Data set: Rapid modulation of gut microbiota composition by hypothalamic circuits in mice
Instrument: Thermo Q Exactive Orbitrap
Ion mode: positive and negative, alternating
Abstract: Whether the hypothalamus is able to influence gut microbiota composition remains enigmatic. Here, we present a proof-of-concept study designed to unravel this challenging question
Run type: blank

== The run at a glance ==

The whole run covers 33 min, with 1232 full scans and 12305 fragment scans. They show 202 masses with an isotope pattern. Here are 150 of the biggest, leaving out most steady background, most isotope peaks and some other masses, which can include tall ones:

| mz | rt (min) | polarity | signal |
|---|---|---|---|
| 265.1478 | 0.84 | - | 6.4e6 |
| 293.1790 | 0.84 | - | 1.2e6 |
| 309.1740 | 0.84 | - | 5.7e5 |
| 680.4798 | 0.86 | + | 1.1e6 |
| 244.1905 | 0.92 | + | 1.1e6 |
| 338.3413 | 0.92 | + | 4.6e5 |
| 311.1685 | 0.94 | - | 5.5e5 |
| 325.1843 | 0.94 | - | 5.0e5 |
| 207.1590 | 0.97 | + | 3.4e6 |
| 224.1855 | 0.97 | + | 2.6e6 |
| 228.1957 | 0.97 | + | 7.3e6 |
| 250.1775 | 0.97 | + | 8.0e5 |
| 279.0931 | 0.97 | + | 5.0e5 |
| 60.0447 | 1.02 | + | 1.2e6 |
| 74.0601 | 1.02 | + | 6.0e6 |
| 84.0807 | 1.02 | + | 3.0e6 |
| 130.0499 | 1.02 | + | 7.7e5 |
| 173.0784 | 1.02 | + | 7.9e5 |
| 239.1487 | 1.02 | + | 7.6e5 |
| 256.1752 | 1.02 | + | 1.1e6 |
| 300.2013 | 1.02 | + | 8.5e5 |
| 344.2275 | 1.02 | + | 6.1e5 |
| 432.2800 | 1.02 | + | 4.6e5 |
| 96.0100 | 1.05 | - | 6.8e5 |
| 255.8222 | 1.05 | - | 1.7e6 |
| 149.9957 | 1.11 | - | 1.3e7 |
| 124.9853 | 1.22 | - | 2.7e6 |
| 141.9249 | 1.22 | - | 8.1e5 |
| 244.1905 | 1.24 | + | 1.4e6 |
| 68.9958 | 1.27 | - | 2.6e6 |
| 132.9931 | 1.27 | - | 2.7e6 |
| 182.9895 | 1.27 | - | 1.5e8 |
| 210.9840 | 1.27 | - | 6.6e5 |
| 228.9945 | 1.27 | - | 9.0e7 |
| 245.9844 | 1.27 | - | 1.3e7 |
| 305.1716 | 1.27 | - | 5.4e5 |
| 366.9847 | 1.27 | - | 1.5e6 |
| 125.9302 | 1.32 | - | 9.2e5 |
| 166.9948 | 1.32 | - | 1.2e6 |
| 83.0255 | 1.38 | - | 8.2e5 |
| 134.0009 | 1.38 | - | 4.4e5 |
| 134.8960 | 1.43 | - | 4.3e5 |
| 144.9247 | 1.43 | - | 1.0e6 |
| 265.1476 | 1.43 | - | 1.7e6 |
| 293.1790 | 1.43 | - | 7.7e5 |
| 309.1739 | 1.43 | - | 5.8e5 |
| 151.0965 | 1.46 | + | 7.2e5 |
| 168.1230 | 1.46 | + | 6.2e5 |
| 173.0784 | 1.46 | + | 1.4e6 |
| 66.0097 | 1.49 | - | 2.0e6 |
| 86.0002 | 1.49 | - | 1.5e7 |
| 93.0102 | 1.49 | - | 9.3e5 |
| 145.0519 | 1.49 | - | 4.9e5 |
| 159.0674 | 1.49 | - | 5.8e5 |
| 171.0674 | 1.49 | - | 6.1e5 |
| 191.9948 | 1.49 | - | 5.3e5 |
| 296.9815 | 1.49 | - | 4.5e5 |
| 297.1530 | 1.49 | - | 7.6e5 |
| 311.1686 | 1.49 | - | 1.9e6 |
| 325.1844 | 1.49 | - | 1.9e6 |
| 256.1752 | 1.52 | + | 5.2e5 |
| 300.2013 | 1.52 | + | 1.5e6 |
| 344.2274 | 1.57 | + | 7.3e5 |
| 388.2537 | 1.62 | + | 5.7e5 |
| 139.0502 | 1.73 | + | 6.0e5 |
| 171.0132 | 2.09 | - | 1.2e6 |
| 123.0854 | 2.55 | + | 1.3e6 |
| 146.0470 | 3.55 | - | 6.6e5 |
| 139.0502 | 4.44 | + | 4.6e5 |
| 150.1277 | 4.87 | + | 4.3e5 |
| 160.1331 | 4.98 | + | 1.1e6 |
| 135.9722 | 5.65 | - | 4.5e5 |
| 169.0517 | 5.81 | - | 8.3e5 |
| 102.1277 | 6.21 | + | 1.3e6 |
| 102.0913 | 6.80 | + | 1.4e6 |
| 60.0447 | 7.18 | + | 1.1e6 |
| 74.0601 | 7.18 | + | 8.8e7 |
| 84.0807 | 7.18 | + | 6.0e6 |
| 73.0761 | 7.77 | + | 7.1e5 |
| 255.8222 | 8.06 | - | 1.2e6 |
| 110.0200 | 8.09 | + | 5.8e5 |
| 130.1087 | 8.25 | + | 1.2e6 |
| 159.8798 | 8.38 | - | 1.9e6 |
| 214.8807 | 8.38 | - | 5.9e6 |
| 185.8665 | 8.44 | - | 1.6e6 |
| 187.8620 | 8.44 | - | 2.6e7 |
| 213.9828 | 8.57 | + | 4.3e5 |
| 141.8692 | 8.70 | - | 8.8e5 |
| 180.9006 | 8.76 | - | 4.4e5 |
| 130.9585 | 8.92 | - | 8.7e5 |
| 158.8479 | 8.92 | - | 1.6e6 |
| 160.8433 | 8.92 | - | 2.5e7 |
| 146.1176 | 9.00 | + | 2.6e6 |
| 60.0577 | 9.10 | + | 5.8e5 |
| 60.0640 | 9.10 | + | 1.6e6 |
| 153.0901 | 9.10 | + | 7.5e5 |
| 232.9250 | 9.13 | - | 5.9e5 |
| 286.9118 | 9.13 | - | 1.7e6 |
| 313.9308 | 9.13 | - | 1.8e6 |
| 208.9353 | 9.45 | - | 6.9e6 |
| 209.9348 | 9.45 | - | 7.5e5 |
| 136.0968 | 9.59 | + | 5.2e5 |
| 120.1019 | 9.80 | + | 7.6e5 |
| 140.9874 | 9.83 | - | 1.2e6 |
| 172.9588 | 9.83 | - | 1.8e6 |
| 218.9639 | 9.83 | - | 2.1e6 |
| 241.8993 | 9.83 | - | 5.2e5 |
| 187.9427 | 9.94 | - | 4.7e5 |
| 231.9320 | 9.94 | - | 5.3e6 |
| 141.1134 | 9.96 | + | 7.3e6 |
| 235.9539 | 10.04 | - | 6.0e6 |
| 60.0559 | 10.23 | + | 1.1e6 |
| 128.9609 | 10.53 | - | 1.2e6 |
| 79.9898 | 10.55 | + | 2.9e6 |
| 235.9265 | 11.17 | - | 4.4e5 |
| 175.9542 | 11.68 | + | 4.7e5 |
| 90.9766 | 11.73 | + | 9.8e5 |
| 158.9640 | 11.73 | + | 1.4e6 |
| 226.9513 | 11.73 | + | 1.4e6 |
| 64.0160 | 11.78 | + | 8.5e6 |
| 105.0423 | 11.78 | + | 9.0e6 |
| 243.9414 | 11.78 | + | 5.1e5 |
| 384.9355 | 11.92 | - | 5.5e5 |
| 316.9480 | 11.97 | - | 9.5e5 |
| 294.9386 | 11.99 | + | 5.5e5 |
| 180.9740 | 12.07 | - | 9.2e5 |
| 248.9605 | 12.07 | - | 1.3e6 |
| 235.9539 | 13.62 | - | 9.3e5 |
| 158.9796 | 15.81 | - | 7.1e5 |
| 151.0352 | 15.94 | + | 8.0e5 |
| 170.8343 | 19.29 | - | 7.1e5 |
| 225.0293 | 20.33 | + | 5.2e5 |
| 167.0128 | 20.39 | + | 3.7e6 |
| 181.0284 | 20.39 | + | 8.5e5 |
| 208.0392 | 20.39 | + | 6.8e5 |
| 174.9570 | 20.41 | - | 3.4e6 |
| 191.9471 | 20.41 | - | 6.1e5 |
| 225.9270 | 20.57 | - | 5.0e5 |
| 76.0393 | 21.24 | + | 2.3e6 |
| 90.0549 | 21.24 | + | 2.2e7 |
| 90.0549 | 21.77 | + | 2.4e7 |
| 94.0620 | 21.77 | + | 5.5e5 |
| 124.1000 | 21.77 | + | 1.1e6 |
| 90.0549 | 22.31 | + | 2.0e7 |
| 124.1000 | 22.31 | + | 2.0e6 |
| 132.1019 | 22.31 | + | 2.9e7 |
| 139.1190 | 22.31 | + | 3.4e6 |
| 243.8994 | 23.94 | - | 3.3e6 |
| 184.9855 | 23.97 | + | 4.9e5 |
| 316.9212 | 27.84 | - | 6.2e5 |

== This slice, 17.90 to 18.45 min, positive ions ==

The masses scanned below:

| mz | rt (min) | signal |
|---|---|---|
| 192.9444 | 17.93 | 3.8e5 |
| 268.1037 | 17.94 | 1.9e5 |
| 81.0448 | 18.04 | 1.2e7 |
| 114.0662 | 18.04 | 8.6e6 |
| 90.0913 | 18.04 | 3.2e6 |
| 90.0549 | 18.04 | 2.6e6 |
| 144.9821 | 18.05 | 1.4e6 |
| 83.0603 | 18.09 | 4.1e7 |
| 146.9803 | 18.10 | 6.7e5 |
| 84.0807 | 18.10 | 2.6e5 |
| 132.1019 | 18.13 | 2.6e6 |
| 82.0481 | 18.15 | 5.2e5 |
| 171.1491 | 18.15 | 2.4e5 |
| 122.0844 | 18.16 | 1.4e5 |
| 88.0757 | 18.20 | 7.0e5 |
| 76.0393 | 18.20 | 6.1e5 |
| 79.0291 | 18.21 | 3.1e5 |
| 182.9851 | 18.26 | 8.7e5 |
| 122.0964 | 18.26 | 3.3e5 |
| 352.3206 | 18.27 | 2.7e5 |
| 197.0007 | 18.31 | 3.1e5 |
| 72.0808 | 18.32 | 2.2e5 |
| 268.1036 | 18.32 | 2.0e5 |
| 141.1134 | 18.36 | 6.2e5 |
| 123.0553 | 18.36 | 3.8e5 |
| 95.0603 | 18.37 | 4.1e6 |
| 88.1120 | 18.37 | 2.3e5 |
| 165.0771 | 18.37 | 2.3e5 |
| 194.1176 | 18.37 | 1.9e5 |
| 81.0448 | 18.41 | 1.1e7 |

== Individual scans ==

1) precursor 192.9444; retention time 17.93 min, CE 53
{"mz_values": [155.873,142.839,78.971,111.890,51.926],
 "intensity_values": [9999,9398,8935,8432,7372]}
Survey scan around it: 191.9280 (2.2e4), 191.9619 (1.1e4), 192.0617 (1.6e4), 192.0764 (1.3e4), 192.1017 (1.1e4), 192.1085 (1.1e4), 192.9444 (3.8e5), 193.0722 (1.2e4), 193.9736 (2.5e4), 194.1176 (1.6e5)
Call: Reads as inorganic or metal-containing ion. Estimated probability 0.65.

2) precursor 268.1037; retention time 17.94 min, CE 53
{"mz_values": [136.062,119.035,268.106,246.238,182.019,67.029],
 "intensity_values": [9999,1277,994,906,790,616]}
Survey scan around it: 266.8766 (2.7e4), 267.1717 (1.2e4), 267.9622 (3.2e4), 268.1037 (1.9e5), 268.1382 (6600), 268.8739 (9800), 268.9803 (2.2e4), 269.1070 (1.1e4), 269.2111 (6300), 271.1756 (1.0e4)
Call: Ion formula C10H14N5O4+; adduct and structure open. Estimated probability 1.00.
Chance of each structure for C10H13N5O4 [M+H]+: Adenosine, Nc1ncnc2c1ncn2C1OC(CO)C(O)C1O (0.26) | something else (0.74)
Fragment ions: 268.106 C10H14N5O4+ (precursor) | 182.019 C6H4N3O4+ (loss of C4H10N2) | 136.062 C5H6N5+ | 119.035 C5H3N4+ | 67.029 C3H3N2+

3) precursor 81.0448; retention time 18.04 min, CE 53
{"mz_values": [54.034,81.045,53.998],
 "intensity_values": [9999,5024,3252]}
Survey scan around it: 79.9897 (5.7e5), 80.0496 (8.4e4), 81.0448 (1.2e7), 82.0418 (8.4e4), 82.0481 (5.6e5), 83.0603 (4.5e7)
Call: Best ion formula, uncertain: C4H5N2+. Estimated probability 0.68.
Chance of each structure for C4H4N2 [M+H]+: Pyrimidine, c1cncnc1 (0.25) | Pyrazine, c1cnccn1 (0.09) | Pyridazine, c1ccnnc1 (0.04) | something else (0.62)
Fragment ions: 81.045 C4H5N2+ (precursor) | 54.034 C3H4N+ (loss of HCN)

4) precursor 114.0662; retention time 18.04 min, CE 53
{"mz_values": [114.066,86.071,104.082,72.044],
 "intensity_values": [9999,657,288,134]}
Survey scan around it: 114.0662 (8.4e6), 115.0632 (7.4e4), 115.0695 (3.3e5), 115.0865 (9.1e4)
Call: [M+H]+ of C4H7N3O, probably Creatinine, CN1CC(=O)NC1=N. Estimated probability 0.71.
Chance of each structure: Creatinine, CN1CC(=O)NC1=N as [M+H]+ (0.71) | Creatine, CN(CC(=O)O)C(=N)N as [M+H-H2O]+ (0.05) | something else (0.24)
Fragment ions: 114.066 C4H8N3O+ (precursor) | 86.071 C3H8N3+ (loss of CO) | 72.044 C3H6NO+ (loss of CH2N2)

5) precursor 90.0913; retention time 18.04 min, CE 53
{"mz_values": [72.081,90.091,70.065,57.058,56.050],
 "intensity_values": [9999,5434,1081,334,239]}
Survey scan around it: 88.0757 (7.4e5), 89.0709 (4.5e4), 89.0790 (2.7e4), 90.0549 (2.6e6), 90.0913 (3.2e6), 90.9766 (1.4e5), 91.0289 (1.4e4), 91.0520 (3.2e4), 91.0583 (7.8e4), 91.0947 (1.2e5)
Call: [M+H]+ of C4H11NO, probably Dimethylethanolamine, CN(C)CCO. Estimated probability 0.77. Likely class: Organonitrogen compounds.
Chance of each structure for C4H11NO [M+H]+: Dimethylethanolamine, CN(C)CCO (0.77) | something else (0.23)
Fragment ions: 90.091 C4H12NO+ (precursor) | 72.081 C4H10N+ (loss of H2O)

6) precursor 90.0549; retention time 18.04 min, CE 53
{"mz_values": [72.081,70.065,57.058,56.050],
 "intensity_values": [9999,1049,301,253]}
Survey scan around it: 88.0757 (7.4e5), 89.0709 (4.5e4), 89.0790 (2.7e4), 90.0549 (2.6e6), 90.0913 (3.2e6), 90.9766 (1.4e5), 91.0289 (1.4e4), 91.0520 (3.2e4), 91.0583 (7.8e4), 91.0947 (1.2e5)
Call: Ion formula C3H8NO2+; adduct and structure open. Much of the strong signal is not assigned to this ion. The spectrum may be mixed.

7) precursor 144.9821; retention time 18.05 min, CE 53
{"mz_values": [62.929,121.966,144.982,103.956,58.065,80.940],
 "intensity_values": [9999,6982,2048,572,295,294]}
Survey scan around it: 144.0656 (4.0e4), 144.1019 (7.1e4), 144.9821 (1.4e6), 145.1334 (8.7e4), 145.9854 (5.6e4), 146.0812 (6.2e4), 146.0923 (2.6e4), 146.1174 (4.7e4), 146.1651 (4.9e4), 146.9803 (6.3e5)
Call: Reads as inorganic or metal-containing ion. Estimated probability 0.80.

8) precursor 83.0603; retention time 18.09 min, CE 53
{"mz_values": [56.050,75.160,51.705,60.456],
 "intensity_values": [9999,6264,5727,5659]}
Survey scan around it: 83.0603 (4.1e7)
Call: Ion formula C4H7N2+; adduct and structure open. This scan alone may not settle the call. Much of the strong signal is not assigned to this ion.

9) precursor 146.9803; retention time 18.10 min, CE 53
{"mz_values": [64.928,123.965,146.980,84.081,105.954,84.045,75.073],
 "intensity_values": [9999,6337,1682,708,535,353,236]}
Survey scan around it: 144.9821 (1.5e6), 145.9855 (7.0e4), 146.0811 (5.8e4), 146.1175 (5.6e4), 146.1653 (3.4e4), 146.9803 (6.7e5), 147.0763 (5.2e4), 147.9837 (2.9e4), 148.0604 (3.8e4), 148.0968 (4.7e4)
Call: Reads as inorganic or metal-containing ion. Estimated probability 0.80.

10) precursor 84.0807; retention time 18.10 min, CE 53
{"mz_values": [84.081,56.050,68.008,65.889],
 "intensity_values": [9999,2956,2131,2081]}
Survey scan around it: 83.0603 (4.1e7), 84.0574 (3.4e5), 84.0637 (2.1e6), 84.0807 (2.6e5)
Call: C5H10N+; most likely C5H9N as [M+H]+. No structure assigned. The spectrum may be mixed.

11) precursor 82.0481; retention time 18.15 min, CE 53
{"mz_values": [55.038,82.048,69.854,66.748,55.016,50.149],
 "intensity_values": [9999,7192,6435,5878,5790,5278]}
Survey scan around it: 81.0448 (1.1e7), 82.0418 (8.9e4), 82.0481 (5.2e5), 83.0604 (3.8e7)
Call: Ion formula C4H5N2+; adduct and structure open. What was isolated is the M+1 isotope of that ion.

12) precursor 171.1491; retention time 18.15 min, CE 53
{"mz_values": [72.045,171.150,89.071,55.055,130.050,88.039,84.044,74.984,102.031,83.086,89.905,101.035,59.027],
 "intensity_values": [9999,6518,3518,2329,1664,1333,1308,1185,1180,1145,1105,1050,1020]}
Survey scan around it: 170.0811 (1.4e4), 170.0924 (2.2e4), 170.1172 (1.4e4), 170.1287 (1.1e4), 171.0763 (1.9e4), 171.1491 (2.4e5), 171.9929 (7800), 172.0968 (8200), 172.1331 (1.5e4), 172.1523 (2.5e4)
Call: [M+H]+ of C9H18N2O; best candidate, uncertain: 3-Cyclohexyl-1,1-dimethylurea, CN(C)C(=O)NC1CCCCC1. Estimated probability 0.58.
Chance of each structure for C9H18N2O [M+H]+: 3-Cyclohexyl-1,1-dimethylurea, CN(C)C(=O)NC1CCCCC1 (0.58) | N,N,4,4,6-pentamethyl-5,6-dihydro-1,3-oxazin-2-amine, CC1CC(C)(C)N=C(N(C)C)O1 (0.10) | something else (0.32)
Fragment ions: 171.150 C9H19N2O+ (precursor) | 89.071 C3H9N2O+ (loss of C6H10) | 84.044 C4H6NO+ (loss of C5H13N) | 83.086 C6H11+ (loss of C3H8N2O) | 72.045 C3H6NO+ (loss of C6H13N) | 55.055 C4H7+

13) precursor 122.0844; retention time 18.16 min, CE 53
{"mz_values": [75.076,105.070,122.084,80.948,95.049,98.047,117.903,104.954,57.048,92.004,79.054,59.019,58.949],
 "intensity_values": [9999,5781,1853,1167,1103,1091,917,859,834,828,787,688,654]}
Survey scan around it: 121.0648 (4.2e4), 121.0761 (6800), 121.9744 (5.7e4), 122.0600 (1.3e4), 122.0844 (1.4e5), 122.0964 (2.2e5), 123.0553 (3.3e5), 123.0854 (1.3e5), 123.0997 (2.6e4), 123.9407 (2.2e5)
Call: Not annotated. The spectrum may be mixed.

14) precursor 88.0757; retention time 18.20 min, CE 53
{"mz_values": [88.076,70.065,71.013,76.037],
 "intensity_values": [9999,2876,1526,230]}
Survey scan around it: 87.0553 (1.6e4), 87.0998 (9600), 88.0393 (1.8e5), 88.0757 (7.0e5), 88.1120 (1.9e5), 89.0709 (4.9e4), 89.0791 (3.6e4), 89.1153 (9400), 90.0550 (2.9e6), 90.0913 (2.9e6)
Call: C4H10NO+; most likely C4H9NO as [M+H]+. No structure assigned. Estimated probability 0.74.
Chance of each structure for C4H9NO [M+H]+: 2-(1-Aziridinyl)ethanol, OCCN1CC1 (0.25) | 3-aminobut-3-en-2-ol, C=C(N)C(C)O (0.05) | (1-methylaziridin-2-yl)methanol, CN1CC1CO (0.03) | something else (0.67)
Fragment ions: 88.076 C4H10NO+ (precursor) | 70.065 C4H8N+ (loss of H2O)

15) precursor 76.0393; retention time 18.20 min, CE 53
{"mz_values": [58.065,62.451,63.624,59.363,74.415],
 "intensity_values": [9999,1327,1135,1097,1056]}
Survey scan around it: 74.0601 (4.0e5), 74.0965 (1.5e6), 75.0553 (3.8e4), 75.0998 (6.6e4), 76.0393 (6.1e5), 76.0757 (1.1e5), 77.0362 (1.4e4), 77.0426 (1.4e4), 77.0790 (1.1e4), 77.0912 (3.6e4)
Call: Ion formula C2H6NO2+; adduct and structure open. This scan alone may not settle the call. Much of the strong signal is not assigned to this ion.

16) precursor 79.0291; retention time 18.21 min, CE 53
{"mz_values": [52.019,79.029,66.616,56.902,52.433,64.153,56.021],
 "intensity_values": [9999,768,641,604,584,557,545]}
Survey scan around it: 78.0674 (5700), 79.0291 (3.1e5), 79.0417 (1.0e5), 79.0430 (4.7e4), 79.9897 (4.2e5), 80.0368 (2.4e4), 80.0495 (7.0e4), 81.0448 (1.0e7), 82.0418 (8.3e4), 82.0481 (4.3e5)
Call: C4H3N2+; most likely C4H2N2 as [M+H]+. No structure assigned. Estimated probability 0.81.
Chance of each structure for C4H2N2 [M+H]+: fumaronitrile, N#CC=CC#N (0.09) | 2,6-diazabicyclo[2.2.0]hexa-1(6),2,4-triene, c1nc2ncc1-2 (0.03) | something else (0.88)
Fragment ions: 79.029 C4H3N2+ (precursor) | 52.019 C3H2N+ (loss of HCN)

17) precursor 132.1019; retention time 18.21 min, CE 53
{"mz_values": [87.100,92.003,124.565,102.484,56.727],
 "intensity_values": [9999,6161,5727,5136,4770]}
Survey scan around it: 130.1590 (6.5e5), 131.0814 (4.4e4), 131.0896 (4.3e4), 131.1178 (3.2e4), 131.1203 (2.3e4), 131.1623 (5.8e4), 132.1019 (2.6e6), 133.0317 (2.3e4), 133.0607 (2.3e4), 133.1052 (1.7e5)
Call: Ion formula C6H14NO2+; adduct and structure open. This scan alone may not settle the call. Much of the strong signal is not assigned to this ion.

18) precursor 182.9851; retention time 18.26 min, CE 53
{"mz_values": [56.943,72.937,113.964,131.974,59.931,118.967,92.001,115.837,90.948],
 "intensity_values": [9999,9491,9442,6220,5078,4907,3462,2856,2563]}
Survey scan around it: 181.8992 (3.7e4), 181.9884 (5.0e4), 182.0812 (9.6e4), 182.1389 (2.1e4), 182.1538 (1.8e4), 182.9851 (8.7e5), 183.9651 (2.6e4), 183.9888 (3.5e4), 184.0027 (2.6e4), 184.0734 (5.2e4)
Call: Reads as inorganic or metal-containing ion. Estimated probability 0.80.

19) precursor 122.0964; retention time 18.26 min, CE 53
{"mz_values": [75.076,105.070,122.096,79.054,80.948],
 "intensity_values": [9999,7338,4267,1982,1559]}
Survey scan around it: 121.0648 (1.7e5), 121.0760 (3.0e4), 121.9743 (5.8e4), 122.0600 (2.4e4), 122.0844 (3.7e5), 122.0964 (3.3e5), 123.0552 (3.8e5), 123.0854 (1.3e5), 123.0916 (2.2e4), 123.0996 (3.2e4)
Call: Ion formula C8H12N+; adduct and structure open. The spectrum may be mixed.

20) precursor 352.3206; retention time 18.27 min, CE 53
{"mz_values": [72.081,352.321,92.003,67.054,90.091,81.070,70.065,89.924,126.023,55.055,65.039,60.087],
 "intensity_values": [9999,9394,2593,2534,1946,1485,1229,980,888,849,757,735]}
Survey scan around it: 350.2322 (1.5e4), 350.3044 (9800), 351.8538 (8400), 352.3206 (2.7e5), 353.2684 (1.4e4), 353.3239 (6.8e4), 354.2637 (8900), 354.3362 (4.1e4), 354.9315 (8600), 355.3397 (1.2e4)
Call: [M+H]+ of C22H41NO2; a weak lead is 2-(dimethylamino)ethyl (9Z,12Z)-octadeca-9,12-dienoate, CCCCCC=CCC=CCCCCCCCC(=O)OCCN(C)C or something close to it. Estimated probability 0.52. Likely class: Fatty Acyls.
Fragment ions: 352.321 C22H42NO2+ (precursor) | 90.091 C4H12NO+ | 81.070 C6H9+ | 72.081 C4H10N+ | 70.065 C4H8N+ | 67.054 C5H7+ | 65.039 C5H5+ | 55.055 C4H7+

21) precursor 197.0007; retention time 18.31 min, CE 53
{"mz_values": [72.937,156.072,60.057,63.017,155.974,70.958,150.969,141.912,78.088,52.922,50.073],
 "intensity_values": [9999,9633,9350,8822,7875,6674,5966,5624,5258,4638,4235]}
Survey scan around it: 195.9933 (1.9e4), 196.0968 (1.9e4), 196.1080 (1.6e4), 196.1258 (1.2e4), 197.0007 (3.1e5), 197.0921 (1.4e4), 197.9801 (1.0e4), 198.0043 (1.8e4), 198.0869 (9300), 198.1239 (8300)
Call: Reads as inorganic or metal-containing ion. This scan alone may not settle the call. Estimated probability 0.78.

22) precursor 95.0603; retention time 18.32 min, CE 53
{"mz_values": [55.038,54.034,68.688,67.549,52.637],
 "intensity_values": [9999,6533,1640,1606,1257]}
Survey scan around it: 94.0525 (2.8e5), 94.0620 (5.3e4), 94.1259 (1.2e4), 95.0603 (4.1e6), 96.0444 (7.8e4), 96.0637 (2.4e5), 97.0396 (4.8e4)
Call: Ion formula C5H7N2+; adduct and structure open. Much of the strong signal is not assigned to this ion.

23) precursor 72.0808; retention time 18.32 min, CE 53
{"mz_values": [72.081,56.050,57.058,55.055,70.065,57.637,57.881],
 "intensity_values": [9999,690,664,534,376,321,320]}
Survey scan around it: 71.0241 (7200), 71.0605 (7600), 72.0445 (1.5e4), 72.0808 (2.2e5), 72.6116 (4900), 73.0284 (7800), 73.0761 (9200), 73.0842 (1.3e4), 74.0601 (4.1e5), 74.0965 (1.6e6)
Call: Ion formula C4H10N+; adduct and structure open. May be an in-source fragment. Estimated probability 1.00.
Fragment ions: 72.081 C4H10N+ (precursor) | 56.050 C3H6N+ (loss of CH4) | 55.055 C4H7+ (loss of NH3)

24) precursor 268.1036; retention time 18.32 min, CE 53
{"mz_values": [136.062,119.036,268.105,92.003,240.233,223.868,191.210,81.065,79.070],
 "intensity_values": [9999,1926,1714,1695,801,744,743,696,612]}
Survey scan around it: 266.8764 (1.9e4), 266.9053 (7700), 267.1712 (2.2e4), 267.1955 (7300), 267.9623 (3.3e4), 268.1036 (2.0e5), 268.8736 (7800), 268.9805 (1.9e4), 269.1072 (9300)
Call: [M+H]+ of C10H13N5O4; a weak lead is Adenosine, Nc1ncnc2c1ncn2C1OC(CO)C(O)C1O or something close to it. Estimated probability 0.65.
Chance of each structure for C10H13N5O4 [M+H]+: Adenosine, Nc1ncnc2c1ncn2C1OC(CO)C(O)C1O (0.45) | something else (0.55)
Fragment ions: 268.105 C10H14N5O4+ (precursor) | 136.062 C5H6N5+ | 119.036 C5H3N4+

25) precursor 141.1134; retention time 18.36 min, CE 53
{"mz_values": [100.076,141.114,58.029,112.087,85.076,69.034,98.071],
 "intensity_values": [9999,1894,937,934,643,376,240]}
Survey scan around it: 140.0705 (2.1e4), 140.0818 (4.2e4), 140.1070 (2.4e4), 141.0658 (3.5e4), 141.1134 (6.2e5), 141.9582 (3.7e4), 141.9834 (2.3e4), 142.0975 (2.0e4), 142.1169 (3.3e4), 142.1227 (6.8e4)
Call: Ion formula C6H13N4+; adduct and structure open.

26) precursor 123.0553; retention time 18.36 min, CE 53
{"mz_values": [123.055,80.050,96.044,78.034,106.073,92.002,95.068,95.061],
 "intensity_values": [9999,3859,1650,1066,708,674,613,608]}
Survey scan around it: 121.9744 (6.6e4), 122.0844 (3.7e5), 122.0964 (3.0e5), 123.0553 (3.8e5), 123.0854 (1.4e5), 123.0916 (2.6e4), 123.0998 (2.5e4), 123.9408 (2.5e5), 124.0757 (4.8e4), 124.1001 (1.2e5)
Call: [M+H]+ of C6H6N2O; best candidate, uncertain: Nicotinamide, NC(=O)c1cccnc1. Estimated probability 0.62. Likely class: Pyridines and derivatives.
Chance of each structure for C6H6N2O [M+H]+: Nicotinamide, NC(=O)c1cccnc1 (0.62) | something else (0.38)
Fragment ions: 123.055 C6H7N2O+ (precursor) | 96.044 C5H6NO+ (loss of HCN) | 95.061 C5H7N2+ (loss of CO) | 80.050 C5H6N+ (loss of HNCO) | 78.034 C5H4N+ (loss of CH3NO)

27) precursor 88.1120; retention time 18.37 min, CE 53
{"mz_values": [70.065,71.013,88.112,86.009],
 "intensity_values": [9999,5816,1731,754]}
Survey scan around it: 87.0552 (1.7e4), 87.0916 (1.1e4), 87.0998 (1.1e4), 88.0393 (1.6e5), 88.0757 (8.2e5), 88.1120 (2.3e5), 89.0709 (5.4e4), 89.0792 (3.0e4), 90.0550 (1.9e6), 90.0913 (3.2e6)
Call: Best ion formula, uncertain: C5H14N+. The spectrum may be mixed.

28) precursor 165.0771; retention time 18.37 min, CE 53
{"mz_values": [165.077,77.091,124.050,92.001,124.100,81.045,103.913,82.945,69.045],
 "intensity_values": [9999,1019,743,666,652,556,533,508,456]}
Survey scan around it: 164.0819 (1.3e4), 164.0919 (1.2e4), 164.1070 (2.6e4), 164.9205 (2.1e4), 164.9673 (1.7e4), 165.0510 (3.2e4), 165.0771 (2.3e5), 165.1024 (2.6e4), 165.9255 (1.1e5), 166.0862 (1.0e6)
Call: Ion formula C7H9N4O+; adduct and structure open. This scan alone may not settle the call.

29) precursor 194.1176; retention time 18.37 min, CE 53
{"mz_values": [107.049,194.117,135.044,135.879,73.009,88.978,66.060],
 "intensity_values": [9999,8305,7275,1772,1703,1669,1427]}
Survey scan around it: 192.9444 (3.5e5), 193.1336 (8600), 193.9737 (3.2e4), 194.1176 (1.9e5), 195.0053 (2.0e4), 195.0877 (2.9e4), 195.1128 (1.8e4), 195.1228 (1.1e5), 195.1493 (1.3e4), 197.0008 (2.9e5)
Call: Precursor loses C3H9N to 135.044.

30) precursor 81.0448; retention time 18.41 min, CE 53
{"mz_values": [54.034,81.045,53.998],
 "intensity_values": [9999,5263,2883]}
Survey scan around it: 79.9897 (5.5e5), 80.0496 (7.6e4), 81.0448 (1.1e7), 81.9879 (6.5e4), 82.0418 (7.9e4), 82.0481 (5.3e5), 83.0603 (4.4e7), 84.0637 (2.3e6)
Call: C4H5N2+; most likely C4H4N2 as [M+H]+. No structure assigned. Estimated probability 0.88.
Chance of each structure for C4H4N2 [M+H]+: Pyrimidine, c1cncnc1 (0.29) | Pyridazine, c1ccnnc1 (0.07) | Pyrazine, c1cnccn1 (0.07) | something else (0.57)
Fragment ions: 81.045 C4H5N2+ (precursor) | 54.034 C3H4N+ (loss of HCN)

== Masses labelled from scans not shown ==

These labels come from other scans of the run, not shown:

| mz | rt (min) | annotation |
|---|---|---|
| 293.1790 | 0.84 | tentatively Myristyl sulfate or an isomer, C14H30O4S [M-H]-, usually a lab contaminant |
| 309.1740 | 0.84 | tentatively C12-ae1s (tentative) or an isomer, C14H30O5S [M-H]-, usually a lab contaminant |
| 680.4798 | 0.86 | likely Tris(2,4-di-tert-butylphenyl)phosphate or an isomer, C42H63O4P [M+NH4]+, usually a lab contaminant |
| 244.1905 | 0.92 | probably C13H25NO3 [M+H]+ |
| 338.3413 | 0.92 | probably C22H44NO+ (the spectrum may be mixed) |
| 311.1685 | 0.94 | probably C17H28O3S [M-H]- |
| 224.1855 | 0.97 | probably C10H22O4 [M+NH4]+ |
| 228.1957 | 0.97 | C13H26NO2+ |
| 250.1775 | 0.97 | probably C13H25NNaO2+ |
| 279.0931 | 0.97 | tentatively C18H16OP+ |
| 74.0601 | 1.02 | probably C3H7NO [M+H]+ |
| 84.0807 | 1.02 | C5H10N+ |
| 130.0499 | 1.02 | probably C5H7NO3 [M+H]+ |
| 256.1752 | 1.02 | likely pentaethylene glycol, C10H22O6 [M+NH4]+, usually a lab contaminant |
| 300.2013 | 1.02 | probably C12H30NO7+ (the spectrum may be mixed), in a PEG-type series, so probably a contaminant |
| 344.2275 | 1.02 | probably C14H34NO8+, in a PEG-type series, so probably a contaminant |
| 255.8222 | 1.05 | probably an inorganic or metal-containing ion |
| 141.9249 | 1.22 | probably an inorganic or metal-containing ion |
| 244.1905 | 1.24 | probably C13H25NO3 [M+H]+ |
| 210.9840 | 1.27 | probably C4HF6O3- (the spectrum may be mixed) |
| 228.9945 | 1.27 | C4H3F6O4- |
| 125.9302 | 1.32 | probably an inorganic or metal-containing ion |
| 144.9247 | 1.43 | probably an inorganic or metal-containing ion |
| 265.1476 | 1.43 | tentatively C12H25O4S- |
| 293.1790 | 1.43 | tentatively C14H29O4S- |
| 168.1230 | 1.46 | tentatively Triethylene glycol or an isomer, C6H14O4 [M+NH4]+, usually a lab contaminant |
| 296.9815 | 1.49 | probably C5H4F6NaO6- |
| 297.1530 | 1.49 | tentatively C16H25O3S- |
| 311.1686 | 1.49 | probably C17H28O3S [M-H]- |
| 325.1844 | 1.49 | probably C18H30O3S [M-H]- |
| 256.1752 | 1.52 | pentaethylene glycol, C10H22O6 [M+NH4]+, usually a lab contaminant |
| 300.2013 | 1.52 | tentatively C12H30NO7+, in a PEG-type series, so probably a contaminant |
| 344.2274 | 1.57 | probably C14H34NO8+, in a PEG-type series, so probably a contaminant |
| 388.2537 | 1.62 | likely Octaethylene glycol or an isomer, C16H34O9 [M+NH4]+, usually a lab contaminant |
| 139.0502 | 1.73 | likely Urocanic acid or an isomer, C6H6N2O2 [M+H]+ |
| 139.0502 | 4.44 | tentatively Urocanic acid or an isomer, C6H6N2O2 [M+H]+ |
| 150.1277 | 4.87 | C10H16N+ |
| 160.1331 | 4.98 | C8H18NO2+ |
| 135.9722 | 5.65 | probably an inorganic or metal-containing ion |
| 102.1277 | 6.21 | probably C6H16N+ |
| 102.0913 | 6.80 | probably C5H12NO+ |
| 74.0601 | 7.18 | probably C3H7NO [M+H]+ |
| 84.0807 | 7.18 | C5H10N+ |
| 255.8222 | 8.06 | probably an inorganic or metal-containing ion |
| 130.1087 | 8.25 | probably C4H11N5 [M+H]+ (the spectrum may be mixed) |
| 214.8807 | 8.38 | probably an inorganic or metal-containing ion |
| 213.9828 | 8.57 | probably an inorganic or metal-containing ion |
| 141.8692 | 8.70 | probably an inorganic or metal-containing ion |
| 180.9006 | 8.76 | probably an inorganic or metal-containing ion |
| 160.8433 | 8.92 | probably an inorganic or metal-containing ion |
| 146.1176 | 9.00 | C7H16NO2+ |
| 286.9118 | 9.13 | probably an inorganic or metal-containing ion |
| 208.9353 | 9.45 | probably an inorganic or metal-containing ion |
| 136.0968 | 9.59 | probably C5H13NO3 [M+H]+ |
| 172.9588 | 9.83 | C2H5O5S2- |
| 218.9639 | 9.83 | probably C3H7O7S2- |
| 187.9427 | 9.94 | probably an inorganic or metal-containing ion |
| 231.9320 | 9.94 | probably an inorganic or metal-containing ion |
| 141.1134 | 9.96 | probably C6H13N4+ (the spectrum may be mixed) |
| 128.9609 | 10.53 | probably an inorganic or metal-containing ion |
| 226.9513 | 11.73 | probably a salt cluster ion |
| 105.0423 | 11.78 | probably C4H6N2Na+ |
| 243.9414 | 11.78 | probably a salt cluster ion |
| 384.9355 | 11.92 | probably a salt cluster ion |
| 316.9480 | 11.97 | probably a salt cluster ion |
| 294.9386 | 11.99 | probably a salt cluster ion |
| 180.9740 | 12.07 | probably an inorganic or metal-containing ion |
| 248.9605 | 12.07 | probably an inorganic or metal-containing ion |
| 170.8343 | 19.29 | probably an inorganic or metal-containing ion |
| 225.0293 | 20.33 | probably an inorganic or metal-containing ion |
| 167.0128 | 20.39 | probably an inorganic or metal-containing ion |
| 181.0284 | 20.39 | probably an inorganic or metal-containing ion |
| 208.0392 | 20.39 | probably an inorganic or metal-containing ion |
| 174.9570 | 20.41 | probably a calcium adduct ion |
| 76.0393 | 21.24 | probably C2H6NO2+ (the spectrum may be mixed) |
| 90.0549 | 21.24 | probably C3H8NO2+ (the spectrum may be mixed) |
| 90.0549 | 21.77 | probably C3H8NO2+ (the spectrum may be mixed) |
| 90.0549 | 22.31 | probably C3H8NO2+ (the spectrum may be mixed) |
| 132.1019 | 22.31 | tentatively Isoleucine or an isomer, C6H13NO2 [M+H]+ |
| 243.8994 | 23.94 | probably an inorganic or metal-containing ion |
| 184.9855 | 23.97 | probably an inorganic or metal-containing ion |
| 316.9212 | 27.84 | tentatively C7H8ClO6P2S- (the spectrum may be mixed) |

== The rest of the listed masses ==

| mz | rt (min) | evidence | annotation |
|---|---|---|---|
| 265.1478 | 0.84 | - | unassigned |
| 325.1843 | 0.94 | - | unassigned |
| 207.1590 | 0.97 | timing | probably [M+H]+ of the molecule that gives 224.1855 (C10H22O4) |
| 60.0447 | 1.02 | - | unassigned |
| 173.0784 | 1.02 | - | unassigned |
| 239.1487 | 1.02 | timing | probably [M+H]+ of the molecule that gives 256.1752 (likely pentaethylene glycol), usually a lab contaminant |
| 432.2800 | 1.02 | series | likely a PEG-type polymer or detergent, in a series 44.026 Da apart in neutral mass |
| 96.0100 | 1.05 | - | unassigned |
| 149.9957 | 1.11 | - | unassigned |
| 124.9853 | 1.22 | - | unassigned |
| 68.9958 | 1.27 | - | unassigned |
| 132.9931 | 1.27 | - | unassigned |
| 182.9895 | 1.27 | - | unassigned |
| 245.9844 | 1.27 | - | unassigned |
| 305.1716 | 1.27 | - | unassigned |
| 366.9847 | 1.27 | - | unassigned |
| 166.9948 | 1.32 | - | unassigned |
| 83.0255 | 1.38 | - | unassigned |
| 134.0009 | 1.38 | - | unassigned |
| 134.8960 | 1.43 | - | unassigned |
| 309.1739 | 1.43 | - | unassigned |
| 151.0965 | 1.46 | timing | probably [M+H]+ of the molecule that gives 168.1230 (tentatively Triethylene glycol or an isomer), usually a lab contaminant |
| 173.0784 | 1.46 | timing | probably [M+Na]+ of the molecule that gives 168.1230 (tentatively Triethylene glycol or an isomer), usually a lab contaminant |
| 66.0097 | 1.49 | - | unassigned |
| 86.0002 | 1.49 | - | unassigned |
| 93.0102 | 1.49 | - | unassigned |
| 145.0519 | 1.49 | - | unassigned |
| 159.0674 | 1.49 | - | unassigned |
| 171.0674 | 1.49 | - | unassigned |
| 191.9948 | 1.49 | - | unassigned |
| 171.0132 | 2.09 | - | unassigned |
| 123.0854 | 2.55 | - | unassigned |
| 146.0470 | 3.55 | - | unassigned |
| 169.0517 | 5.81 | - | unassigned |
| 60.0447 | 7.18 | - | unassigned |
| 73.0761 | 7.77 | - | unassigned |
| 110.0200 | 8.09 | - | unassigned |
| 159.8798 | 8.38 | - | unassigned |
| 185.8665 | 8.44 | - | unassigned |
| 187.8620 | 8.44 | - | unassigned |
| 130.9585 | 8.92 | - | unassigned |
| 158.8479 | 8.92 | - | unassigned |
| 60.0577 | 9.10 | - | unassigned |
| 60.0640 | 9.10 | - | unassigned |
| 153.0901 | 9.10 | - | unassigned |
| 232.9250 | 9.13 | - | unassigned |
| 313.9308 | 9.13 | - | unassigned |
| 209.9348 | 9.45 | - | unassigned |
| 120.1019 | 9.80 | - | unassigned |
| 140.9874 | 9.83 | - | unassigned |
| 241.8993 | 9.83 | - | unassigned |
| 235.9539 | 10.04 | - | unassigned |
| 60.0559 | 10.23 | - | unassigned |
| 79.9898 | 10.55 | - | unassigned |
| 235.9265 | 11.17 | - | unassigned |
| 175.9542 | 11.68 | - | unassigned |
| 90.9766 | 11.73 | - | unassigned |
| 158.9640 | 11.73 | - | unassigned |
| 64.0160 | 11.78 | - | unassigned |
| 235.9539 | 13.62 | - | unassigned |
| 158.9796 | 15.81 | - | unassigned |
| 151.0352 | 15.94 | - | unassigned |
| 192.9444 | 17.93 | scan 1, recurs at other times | probably an inorganic or metal-containing ion (perhaps background, or a peak's tail) |
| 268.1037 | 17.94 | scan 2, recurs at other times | C10H14N5O4+ (perhaps background, or a peak's tail) |
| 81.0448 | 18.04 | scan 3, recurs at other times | tentatively C4H5N2+ (perhaps background, or a peak's tail) |
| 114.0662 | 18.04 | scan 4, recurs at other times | likely Creatinine, C4H7N3O [M+H]+ (perhaps background, or a peak's tail) |
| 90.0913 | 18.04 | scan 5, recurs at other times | likely Dimethylethanolamine, C4H11NO [M+H]+ (perhaps background, or a peak's tail) |
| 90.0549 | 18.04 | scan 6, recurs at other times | probably C3H8NO2+ (the spectrum may be mixed) (perhaps background, or a peak's tail) |
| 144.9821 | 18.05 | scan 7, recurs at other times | probably an inorganic or metal-containing ion (perhaps background, or a peak's tail) |
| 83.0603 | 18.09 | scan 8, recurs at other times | probably C4H7N2+ (the spectrum may be mixed) (perhaps background, or a peak's tail) |
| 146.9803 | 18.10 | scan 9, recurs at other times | probably an inorganic or metal-containing ion (perhaps background, or a peak's tail) |
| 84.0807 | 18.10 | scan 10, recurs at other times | probably C5H9N [M+H]+ (the spectrum may be mixed) (perhaps background, or a peak's tail) |
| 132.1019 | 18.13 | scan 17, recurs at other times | probably C6H14NO2+ (the spectrum may be mixed) (perhaps background, or a peak's tail) |
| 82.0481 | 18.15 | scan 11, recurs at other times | perhaps an isotope peak of C4H5N2+ (perhaps background, or a peak's tail) |
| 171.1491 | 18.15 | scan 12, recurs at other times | tentatively 3-Cyclohexyl-1,1-dimethylurea, C9H18N2O [M+H]+ (perhaps background, or a peak's tail) |
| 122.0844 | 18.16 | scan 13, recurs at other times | unassigned (perhaps background, or a peak's tail) |
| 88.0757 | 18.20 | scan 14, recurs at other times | probably C4H9NO [M+H]+ (perhaps background, or a peak's tail) |
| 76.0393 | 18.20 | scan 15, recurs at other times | probably C2H6NO2+ (the spectrum may be mixed) (perhaps background, or a peak's tail) |
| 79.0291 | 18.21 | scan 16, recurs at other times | probably C4H2N2 [M+H]+ (perhaps background, or a peak's tail) |
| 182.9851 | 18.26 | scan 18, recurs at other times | probably an inorganic or metal-containing ion (perhaps background, or a peak's tail) |
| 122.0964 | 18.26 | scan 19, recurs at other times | probably C8H12N+ (the spectrum may be mixed) (perhaps background, or a peak's tail) |
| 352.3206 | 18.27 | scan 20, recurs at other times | tentatively 2-(dimethylamino)ethyl (9Z,12Z)-octadeca-9,12-dienoate or an isomer, C22H41NO2 [M+H]+ (perhaps background, or a peak's tail) |
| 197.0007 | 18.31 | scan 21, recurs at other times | probably an inorganic or metal-containing ion (perhaps background, or a peak's tail) |
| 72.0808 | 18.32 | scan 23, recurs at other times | C4H10N+ (perhaps background, or a peak's tail) |
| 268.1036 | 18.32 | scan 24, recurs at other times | tentatively Adenosine or an isomer, C10H13N5O4 [M+H]+ (perhaps background, or a peak's tail) |
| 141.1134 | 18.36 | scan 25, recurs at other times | probably C6H13N4+ (perhaps background, or a peak's tail) |
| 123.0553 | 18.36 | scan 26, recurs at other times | tentatively Nicotinamide, C6H6N2O [M+H]+ (perhaps background, or a peak's tail) |
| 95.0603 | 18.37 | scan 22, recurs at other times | probably C5H7N2+ (the spectrum may be mixed) (perhaps background, or a peak's tail) |
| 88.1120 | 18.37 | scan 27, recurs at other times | tentatively C5H14N+ (the spectrum may be mixed) (perhaps background, or a peak's tail) |
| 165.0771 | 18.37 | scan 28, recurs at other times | probably C7H9N4O+ (perhaps background, or a peak's tail) |
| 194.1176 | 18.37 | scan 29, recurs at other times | unassigned (perhaps background, or a peak's tail) |
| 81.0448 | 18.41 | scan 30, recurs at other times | probably C4H4N2 [M+H]+ (perhaps background, or a peak's tail) |
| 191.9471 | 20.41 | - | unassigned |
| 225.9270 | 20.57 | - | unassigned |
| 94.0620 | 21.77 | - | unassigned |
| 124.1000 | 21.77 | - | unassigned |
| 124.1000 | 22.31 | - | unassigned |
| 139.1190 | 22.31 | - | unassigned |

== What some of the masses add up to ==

- At 0.97 min, 2 masses probably come from one molecule, C10H22O4: 224.1855 [M+NH4]+ and 207.1590 [M+H]+.
- At 1.02 min, 2 masses probably come from one molecule, likely pentaethylene glycol (C10H22O6), usually a lab contaminant: 256.1752 [M+NH4]+ and 239.1487 [M+H]+.
- At 1.46 min, 3 masses probably come from one molecule, tentatively Triethylene glycol or an isomer (C6H14O4), usually a lab contaminant: 168.1230 [M+NH4]+, 151.0965 [M+H]+ and 173.0784 [M+Na]+.